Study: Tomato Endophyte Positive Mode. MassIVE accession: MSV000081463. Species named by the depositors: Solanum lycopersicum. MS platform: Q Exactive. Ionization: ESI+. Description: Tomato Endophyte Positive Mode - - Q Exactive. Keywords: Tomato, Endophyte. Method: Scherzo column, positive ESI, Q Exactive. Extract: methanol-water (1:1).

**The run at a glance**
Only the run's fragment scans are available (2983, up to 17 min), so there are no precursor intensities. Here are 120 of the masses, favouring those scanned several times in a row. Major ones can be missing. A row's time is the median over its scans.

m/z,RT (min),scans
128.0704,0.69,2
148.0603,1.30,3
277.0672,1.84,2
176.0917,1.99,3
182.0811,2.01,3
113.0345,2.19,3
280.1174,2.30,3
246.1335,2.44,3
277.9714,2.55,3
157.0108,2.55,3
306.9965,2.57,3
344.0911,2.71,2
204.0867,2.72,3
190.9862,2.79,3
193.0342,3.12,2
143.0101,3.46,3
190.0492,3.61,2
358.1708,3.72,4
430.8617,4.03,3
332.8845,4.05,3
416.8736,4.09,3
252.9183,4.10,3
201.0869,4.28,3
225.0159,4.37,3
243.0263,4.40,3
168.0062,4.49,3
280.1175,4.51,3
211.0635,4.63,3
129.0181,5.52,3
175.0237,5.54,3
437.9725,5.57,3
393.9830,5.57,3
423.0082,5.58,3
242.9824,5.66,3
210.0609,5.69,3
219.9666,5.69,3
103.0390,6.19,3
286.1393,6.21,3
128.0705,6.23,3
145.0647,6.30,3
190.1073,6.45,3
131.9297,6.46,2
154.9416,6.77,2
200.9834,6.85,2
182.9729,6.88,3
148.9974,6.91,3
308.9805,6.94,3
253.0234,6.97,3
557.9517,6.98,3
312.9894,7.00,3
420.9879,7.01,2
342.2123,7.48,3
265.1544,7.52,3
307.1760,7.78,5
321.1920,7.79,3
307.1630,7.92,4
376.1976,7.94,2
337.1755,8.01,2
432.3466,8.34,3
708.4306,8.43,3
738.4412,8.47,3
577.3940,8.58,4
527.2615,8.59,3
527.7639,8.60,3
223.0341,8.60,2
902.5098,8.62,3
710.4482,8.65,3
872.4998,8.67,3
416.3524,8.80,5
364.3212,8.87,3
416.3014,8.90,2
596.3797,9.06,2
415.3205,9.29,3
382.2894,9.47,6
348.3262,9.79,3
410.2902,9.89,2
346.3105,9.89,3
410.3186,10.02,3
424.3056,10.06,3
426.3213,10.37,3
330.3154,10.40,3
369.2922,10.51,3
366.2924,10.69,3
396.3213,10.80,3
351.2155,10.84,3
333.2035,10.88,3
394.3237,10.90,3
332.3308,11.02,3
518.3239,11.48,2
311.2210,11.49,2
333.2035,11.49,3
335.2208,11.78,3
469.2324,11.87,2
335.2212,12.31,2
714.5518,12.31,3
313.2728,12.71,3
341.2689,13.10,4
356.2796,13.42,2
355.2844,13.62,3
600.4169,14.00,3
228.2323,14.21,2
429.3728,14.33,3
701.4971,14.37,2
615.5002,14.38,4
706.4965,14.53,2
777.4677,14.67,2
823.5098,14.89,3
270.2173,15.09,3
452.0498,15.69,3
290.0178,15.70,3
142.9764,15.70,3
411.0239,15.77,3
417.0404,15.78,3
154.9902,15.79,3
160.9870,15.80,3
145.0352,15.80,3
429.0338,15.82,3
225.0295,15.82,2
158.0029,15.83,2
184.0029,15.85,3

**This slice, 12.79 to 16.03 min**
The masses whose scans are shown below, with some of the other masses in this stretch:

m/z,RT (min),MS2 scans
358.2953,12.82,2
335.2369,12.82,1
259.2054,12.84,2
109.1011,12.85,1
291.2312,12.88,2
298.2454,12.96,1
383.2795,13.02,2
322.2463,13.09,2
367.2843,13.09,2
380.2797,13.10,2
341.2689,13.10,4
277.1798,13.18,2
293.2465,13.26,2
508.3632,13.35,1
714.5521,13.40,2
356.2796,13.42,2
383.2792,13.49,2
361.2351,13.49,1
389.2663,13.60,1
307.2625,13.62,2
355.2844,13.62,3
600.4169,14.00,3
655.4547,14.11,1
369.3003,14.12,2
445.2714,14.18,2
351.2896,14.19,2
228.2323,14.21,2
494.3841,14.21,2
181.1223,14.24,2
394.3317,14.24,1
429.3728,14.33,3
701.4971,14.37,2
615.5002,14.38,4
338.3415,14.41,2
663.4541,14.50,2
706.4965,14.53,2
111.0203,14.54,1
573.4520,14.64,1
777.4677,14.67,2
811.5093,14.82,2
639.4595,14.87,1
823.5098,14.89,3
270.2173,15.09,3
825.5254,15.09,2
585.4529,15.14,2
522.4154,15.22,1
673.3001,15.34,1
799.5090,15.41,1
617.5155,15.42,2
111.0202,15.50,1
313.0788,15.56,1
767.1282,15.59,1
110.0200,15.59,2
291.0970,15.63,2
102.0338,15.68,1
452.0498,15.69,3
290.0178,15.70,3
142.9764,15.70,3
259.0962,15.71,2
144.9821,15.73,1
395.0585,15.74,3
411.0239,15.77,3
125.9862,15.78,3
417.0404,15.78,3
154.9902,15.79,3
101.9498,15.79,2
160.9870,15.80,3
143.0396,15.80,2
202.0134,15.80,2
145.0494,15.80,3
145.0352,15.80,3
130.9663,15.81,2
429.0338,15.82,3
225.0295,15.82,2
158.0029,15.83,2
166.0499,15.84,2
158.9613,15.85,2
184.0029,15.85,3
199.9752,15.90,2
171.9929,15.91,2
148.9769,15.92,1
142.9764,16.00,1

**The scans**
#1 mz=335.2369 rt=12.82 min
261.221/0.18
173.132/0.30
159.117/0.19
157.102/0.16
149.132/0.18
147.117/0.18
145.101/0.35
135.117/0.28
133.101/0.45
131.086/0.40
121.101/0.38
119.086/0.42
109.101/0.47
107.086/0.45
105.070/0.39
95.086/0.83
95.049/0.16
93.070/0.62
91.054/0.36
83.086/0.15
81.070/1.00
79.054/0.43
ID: Precursor ion composition C24H31O+; no structure assigned.
Annotated peaks:
173.132 C13H17+
159.117 C12H15+
157.102 C12H13+
149.132 C11H17+
147.117 C11H15+
145.101 C11H13+
135.117 C10H15+
133.101 C10H13+
131.086 C10H11+
121.101 C9H13+
119.086 C9H11+
109.101 C8H13+
107.086 C8H11+
105.070 C8H9+
95.086 C7H11+
95.049 C6H7O+
93.070 C7H9+
91.054 C7H7+
83.086 C6H11+
81.070 C6H9+
79.054 C6H7+

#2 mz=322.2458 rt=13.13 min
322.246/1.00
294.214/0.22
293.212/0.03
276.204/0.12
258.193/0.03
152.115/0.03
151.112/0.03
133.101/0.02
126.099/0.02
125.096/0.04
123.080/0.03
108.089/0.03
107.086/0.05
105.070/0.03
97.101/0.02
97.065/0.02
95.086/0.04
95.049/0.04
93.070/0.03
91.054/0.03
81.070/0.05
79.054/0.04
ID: C20H33O3+; most likely C20H32O3 as [M+H]+. No structure assigned. The selected precursor is its M+1 isotope peak. Confidence 0.71.

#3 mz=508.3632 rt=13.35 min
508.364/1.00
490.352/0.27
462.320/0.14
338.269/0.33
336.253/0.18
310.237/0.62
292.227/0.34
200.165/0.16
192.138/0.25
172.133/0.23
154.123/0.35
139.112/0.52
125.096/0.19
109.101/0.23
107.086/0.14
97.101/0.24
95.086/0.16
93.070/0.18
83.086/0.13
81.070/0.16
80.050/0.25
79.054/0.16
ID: Ion formula probably C29H50NO6+. Confidence 0.78.
Annotated peaks:
508.364 C29H50NO6+ (precursor)
490.352 C29H48NO5+ (loss of H2O)
462.320 C27H44NO5+ (loss of C2H6O)
338.269 C20H36NO3+
336.253 C20H34NO3+
310.237 C18H32NO3+
292.227 C18H30NO2+
200.165 C11H22NO2+
192.138 C12H18NO+
172.133 C9H18NO2+
154.123 C9H16NO+
139.112 C9H15O+
125.096 C8H13O+
109.101 C8H13+
107.086 C8H11+
97.101 C7H13+
95.086 C7H11+
93.070 C7H9+
83.086 C6H11+
81.070 C6H9+
80.050 C5H6N+
79.054 C6H7+

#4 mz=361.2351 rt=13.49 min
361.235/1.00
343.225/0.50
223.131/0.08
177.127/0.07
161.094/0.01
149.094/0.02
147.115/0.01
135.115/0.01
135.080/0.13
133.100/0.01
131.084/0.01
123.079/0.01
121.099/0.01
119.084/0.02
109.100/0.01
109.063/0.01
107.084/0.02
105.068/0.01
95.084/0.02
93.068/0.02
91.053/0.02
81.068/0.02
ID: C20H34NaO4+; most likely C20H34O4 as [M+Na]+. No structure assigned. Confidence 0.95.
Annotated peaks:
361.235 C20H34NaO4+ (precursor)
343.225 C20H32NaO3+ (loss of H2O)
223.131 C11H20NaO3+
177.127 C12H17O+
135.080 C9H11O+

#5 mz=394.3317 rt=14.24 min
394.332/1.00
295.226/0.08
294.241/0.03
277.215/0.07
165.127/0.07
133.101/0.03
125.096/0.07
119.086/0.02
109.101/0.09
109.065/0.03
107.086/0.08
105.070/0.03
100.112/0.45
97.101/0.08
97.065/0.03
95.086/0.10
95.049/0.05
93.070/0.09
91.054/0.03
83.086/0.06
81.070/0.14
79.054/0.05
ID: Ion formula C24H44NO3+; adduct and structure open. Confidence 0.95.
Annotated peaks:
394.332 C24H44NO3+ (precursor)
295.226 C18H31O3+ (loss of C6H13N)
277.215 C18H29O2+
165.127 C11H17O+
133.101 C10H13+
125.096 C8H13O+
119.086 C9H11+
109.101 C8H13+
109.065 C7H9O+
107.086 C8H11+
105.070 C8H9+
100.112 C6H14N+
97.101 C7H13+
97.065 C6H9O+
95.086 C7H11+
95.049 C6H7O+
93.070 C7H9+
91.054 C7H7+
83.086 C6H11+
81.070 C6H9+
79.054 C6H7+

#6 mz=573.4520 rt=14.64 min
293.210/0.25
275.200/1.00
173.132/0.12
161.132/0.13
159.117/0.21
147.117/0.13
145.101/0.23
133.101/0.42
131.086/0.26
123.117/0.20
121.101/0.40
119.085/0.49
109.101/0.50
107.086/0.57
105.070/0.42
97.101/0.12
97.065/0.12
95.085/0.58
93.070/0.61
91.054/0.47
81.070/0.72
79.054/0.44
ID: Ion formula C36H61O5+; adduct and structure open. Confidence 0.97.
Annotated peaks:
293.210 C18H29O3+
275.200 C18H27O2+
173.132 C13H17+
161.132 C12H17+
159.117 C12H15+
147.117 C11H15+
145.101 C11H13+
133.101 C10H13+
131.086 C10H11+
123.117 C9H15+
121.101 C9H13+
119.085 C9H11+
109.101 C8H13+
107.086 C8H11+
105.070 C8H9+
97.101 C7H13+
97.065 C6H9O+
95.085 C7H11+
93.070 C7H9+
91.054 C7H7+
81.070 C6H9+
79.054 C6H7+

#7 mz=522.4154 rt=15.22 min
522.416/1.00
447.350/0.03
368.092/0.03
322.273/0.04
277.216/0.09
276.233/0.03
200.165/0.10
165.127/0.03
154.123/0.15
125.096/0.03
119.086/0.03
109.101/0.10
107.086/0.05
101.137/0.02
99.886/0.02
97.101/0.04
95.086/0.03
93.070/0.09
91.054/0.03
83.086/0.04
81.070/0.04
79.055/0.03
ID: Ion formula probably C31H56NO5+. Confidence 0.73.
Annotated peaks:
522.416 C31H56NO5+ (precursor)
322.273 C20H36NO2+
277.216 C18H29O2+
276.233 C18H30NO+
200.165 C11H22NO2+
165.127 C11H17O+
154.123 C9H16NO+
125.096 C8H13O+
119.086 C9H11+
109.101 C8H13+
107.086 C8H11+
97.101 C7H13+
95.086 C7H11+
93.070 C7H9+
91.054 C7H7+
83.086 C6H11+
81.070 C6H9+
79.055 C6H7+

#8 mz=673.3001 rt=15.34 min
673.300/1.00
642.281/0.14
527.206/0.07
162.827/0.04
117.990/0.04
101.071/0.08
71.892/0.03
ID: C38H42N4NaO6+; most likely C38H42N4O6 as [M+Na]+. No structure assigned. Confidence 0.91. Likely class: Tetrapyrroles and derivatives. Another ion of the same compound would help confirm this.
Annotated peaks:
673.300 C38H42N4NaO6+ (precursor)
642.281 C37H39N4NaO5+•
527.206 C31H28N4NaO3+
117.990 C4HNNaO2+
101.071 C4H9N2O+

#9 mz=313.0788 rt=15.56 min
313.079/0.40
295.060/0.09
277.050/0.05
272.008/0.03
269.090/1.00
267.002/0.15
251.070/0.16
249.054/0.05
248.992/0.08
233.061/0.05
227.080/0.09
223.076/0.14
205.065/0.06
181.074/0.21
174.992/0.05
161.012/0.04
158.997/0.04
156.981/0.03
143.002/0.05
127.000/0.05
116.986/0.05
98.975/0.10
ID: Likely Malonyltryptophan, O=C(O)CC(=O)NC(Cc1c[nH]c2ccccc12)C(=O)O or a close isomer (C14H14N2O5, [M+Na]+). Confidence 0.89.
Annotated peaks:
313.079 C14H14N2NaO5+ (precursor)
269.090 C13H14N2NaO3+ (loss of CO2)
227.080 C11H12N2NaO2+ (loss of C3H2O3)
181.074 C10H10N2Na+
127.000 C3H4NaO4+
Structure candidates for C14H14N2O5 [M+Na]+, most likely first:
Malonyltryptophan, O=C(O)CC(=O)NC(Cc1c[nH]c2ccccc12)C(=O)O: 0.48
not listed: 0.52

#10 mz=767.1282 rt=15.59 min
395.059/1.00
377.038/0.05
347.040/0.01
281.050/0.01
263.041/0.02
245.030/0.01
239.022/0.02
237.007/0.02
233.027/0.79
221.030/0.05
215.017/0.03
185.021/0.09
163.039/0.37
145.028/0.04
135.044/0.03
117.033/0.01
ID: Ion formula C30H32NaO22+; adduct and structure open. Confidence 0.97. Likely class: Organooxygen compounds.
Annotated peaks:
395.059 C15H16NaO11+
233.027 C6H10NaO8+
221.030 C7H9O8+
185.021 C9H6NaO3+
163.039 C9H7O3+

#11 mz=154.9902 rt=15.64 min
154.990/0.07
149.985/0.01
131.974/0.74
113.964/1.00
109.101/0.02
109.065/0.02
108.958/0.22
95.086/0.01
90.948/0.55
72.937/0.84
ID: Reads as inorganic or metal-containing ion. Confidence 0.80.

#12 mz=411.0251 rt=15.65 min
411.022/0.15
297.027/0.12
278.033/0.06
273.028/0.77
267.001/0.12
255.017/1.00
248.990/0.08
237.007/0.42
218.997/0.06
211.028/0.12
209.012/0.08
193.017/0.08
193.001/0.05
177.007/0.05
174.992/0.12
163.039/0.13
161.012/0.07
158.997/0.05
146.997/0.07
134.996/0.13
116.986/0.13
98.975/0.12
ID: Reads as metal adduct ion. Confidence 0.58.

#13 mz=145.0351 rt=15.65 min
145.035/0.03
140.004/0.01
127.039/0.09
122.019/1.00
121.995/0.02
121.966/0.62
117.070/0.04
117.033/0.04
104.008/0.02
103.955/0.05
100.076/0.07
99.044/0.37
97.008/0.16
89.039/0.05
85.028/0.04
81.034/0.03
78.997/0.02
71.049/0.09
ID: Fragments with one fitting formula: 99.044 C5H7O2+.

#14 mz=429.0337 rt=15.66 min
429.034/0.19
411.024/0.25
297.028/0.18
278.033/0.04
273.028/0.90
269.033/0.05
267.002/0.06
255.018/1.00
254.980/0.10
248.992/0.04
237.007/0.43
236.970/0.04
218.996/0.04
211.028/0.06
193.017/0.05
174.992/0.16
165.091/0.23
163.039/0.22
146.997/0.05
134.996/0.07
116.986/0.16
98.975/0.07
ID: Reads as metal adduct ion. Confidence 0.57.

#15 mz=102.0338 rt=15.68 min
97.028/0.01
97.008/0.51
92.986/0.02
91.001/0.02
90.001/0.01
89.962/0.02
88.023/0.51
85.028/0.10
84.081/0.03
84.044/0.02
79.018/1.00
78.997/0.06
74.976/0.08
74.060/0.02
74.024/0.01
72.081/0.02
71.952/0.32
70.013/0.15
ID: No annotation.

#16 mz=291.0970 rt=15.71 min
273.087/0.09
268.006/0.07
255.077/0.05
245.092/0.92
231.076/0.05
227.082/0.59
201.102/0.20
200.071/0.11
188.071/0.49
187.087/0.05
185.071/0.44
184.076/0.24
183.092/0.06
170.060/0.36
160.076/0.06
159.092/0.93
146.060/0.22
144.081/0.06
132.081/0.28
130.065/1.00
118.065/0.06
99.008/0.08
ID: Comes out with scan 9, and the two masses fit one molecule, C14H14N2O5, as [M+Na]+ there and [M+H]+ here. [M+H]+ of C14H14N2O5; best candidate, uncertain: Malonyltryptophan, O=C(O)CC(=O)NC(Cc1c[nH]c2ccccc12)C(=O)O. Confidence 0.52. Likely class: Carboxylic acids and derivatives.
Annotated peaks:
273.087 C14H13N2O4+ (loss of H2O)
255.077 C14H11N2O3+ (loss of 2 H2O)
245.092 C13H13N2O3+ (loss of CH2O2)
231.076 C12H11N2O3+ (loss of C2H4O2)
227.082 C13H11N2O2+ (loss of CH2O2 + H2O)
201.102 C12H13N2O+ (loss of C2H2O4)
200.071 C12H10NO2+ (loss of C2H5NO3)
188.071 C11H10NO2+
187.087 C11H11N2O+
185.071 C11H9N2O+
184.076 C12H10NO+
183.092 C12H11N2+
170.060 C11H8NO+
160.076 C10H10NO+
159.092 C10H11N2+
146.060 C9H8NO+
144.081 C10H10N+
132.081 C9H10N+
130.065 C9H8N+
118.065 C8H8N+
99.008 C4H3O3+
Structure candidates for C14H14N2O5 [M+H]+, most likely first:
Malonyltryptophan, O=C(O)CC(=O)NC(Cc1c[nH]c2ccccc12)C(=O)O: 0.52
not listed: 0.48

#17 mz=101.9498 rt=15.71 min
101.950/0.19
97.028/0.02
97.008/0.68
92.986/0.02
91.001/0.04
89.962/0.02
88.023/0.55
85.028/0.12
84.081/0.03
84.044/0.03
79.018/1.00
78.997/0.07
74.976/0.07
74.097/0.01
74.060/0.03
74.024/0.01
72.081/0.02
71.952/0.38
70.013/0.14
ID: No annotation.

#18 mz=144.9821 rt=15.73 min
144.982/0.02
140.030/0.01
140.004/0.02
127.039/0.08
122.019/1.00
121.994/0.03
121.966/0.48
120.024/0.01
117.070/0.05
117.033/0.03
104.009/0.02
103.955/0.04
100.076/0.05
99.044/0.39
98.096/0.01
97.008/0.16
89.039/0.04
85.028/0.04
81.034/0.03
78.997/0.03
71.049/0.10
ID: Not annotated.

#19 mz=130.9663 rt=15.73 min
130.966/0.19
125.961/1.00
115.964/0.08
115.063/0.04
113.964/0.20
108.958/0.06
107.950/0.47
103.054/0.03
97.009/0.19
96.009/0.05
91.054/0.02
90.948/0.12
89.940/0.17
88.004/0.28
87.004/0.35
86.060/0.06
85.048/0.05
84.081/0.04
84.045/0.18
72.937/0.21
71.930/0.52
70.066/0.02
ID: Likely iron adduct ion: FeC2H5NO2+. Confidence 0.97.

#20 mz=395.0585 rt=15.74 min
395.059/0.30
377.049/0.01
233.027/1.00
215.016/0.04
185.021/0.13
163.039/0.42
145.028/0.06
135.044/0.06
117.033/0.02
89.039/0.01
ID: [M+Na]+ of C15H16O11; best candidate, uncertain: 2-O-caffeoylglucaric acid, O=C(C=Cc1ccc(O)c(O)c1)OC(C(=O)O)C(O)C(O)C(O)C(=O)O. Confidence 0.60.
Annotated peaks:
395.059 C15H16NaO11+ (precursor)
233.027 C6H10NaO8+
215.016 C6H8NaO7+
185.021 C9H6NaO3+
163.039 C9H7O3+
145.028 C9H5O2+
135.044 C8H7O2+
Structure candidates for C15H16O11 [M+Na]+, most likely first:
2-O-caffeoylglucaric acid, O=C(C=Cc1ccc(O)c(O)c1)OC(C(=O)O)C(O)C(O)C(O)C(=O)O: 0.60
O=C(C=Cc1ccc(O)c(O)c1)OC(=O)C(O)C(O)C(O)C(O)C(=O)O: 0.04
not listed: 0.36

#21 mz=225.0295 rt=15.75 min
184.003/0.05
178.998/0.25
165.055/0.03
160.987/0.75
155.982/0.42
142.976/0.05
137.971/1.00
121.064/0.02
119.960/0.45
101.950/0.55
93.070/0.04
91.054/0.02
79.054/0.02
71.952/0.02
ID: Reads as inorganic or metal-containing ion. Confidence 0.80.

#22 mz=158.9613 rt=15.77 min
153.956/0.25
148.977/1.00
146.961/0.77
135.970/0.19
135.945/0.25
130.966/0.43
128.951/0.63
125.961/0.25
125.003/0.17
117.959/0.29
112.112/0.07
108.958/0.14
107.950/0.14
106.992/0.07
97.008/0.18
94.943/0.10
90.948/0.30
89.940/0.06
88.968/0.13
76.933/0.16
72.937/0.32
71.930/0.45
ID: Reads as salt cluster ion. Confidence 0.80.

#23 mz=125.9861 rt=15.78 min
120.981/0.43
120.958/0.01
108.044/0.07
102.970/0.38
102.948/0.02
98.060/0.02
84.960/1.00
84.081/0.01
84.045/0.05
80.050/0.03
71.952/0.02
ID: Likely calcium adduct ion: CaC3H4NO2+. Confidence 0.65.

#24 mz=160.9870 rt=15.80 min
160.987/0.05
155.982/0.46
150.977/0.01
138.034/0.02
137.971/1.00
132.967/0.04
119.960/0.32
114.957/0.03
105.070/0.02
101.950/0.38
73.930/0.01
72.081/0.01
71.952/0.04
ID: Reads as inorganic or metal-containing ion. Confidence 0.80.

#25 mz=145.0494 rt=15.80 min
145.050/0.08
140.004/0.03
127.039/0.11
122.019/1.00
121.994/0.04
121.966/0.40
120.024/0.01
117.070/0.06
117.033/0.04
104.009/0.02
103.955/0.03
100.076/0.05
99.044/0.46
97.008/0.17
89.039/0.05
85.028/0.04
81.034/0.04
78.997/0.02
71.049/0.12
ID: Ion formula C6H9O4+; adduct and structure open. Some main peaks are unassigned, so the spectrum may be mixed.

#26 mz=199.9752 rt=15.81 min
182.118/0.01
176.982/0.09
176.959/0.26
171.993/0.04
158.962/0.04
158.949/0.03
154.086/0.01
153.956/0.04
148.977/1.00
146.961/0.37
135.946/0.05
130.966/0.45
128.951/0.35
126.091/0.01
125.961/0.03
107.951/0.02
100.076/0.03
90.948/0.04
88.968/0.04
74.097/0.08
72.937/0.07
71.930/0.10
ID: Reads as inorganic or metal-containing ion. Confidence 0.80.

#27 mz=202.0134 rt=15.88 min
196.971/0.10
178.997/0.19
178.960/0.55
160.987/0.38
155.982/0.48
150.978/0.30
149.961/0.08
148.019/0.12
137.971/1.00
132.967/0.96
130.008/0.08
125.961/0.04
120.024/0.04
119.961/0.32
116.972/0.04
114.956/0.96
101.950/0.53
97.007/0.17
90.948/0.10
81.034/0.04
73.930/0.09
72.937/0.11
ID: Reads as inorganic or metal-containing ion. Confidence 0.80.

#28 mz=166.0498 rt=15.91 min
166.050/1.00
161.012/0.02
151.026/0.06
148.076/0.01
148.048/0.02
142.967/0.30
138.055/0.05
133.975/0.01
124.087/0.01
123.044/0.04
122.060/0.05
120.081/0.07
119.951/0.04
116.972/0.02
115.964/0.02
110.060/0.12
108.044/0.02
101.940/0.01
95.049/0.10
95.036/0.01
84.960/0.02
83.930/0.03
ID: C8H8NO3+; most likely C8H7NO3 as [M+H]+. No structure assigned.

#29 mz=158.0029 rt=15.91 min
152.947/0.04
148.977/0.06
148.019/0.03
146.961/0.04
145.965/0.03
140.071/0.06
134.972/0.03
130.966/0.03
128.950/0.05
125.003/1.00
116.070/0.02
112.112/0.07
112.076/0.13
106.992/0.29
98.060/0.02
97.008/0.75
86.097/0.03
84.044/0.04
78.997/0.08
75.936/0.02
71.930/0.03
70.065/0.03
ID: No confident match or formula.

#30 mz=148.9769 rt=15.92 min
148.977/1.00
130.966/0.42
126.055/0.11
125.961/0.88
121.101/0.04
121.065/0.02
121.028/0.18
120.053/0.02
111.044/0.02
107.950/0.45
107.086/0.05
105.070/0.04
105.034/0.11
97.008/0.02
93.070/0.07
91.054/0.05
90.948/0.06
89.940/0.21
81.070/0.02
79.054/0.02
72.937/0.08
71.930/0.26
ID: Likely iron adduct ion: FeC2H7NO3+. Confidence 0.97.

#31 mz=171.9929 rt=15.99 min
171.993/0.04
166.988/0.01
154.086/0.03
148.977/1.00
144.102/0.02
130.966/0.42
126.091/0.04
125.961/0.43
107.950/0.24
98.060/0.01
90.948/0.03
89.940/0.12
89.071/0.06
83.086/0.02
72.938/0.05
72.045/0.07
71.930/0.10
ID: Likely iron adduct ion: FeC4H8N2O2+. Confidence 0.90.

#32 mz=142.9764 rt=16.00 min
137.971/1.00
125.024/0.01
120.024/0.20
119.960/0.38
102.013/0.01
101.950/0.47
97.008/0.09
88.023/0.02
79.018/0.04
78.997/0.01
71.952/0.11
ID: Reads as inorganic or metal-containing ion. Confidence 0.80.

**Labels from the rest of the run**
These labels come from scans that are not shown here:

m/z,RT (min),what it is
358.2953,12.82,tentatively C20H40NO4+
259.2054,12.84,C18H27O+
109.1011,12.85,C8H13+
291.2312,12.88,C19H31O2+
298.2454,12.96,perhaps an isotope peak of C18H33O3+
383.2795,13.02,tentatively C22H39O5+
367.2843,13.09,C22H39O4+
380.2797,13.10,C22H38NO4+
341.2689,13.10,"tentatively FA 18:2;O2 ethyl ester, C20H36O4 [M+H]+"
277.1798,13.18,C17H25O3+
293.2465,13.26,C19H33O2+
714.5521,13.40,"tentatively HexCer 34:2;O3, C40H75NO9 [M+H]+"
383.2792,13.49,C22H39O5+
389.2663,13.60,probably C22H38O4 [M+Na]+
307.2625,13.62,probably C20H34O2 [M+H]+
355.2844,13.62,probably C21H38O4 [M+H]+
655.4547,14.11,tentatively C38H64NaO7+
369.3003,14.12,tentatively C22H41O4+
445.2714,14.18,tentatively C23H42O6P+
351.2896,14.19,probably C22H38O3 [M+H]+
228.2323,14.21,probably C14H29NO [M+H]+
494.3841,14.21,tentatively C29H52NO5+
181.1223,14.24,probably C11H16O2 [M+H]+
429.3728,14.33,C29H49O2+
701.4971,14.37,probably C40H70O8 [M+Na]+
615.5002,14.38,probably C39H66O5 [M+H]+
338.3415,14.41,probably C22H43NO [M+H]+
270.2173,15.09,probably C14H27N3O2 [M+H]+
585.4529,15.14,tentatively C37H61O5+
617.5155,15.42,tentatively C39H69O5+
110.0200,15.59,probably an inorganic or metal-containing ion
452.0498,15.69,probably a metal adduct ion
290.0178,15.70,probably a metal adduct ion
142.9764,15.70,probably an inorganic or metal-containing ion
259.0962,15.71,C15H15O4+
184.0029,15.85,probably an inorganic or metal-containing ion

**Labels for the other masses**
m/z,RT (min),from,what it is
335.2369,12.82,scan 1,C24H31O+
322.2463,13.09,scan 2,perhaps an isotope peak of C20H33O3+
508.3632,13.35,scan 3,tentatively C29H50NO6+
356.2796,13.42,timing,probably [M+NH4]+ of the molecule that gives 361.2351 (C20H34O4)
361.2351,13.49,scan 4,probably C20H34O4 [M+Na]+
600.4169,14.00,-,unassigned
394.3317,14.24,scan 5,C24H44NO3+
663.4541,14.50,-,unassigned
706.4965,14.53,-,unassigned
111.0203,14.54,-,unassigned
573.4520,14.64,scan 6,C36H61O5+
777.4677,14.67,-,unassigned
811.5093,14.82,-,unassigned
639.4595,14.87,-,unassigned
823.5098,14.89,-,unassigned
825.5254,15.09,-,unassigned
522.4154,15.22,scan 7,tentatively C31H56NO5+
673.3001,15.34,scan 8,probably C38H42N4O6 [M+Na]+
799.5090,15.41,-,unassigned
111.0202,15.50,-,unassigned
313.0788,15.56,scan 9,"likely Malonyltryptophan or an isomer, C14H14N2O5 [M+Na]+"
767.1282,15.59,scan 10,C30H32NaO22+
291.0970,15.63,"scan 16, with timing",probably [M+H]+ of the molecule that gives 313.0788 (likely Malonyltryptophan or an isomer)
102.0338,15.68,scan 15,unassigned
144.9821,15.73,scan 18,unassigned
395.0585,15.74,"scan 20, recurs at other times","tentatively 2-O-caffeoylglucaric acid, C15H16O11 [M+Na]+ (perhaps background, or a peak's tail)"
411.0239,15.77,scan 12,probably a metal adduct ion
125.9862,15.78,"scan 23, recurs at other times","probably a calcium adduct ion (perhaps background, or a peak's tail)"
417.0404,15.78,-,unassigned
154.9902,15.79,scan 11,probably an inorganic or metal-containing ion
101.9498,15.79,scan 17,unassigned
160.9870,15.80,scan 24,probably an inorganic or metal-containing ion
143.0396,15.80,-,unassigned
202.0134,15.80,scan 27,probably an inorganic or metal-containing ion
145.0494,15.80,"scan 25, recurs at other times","probably C6H9O4+ (the spectrum may be mixed) (perhaps background, or a peak's tail)"
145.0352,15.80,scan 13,unassigned
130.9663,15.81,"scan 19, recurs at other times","probably an iron adduct ion (perhaps background, or a peak's tail)"
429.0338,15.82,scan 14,probably a metal adduct ion
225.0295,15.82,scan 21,probably an inorganic or metal-containing ion
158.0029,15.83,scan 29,unassigned
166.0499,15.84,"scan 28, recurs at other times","probably C8H7NO3 [M+H]+ (perhaps background, or a peak's tail)"
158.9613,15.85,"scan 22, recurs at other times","probably a salt cluster ion (perhaps background, or a peak's tail)"
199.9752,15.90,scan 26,probably an inorganic or metal-containing ion
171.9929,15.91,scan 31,probably an iron adduct ion
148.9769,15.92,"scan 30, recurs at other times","probably an iron adduct ion (perhaps background, or a peak's tail)"
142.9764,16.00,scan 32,probably an inorganic or metal-containing ion

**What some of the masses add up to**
- At 13.49 min, 2 masses probably come from one molecule, C20H34O4: 361.2351 [M+Na]+ and 356.2796 [M+NH4]+.
- At 15.56 min, 2 masses probably come from one molecule, likely Malonyltryptophan or an isomer (C14H14N2O5): 313.0788 [M+Na]+ and 291.0970 [M+H]+.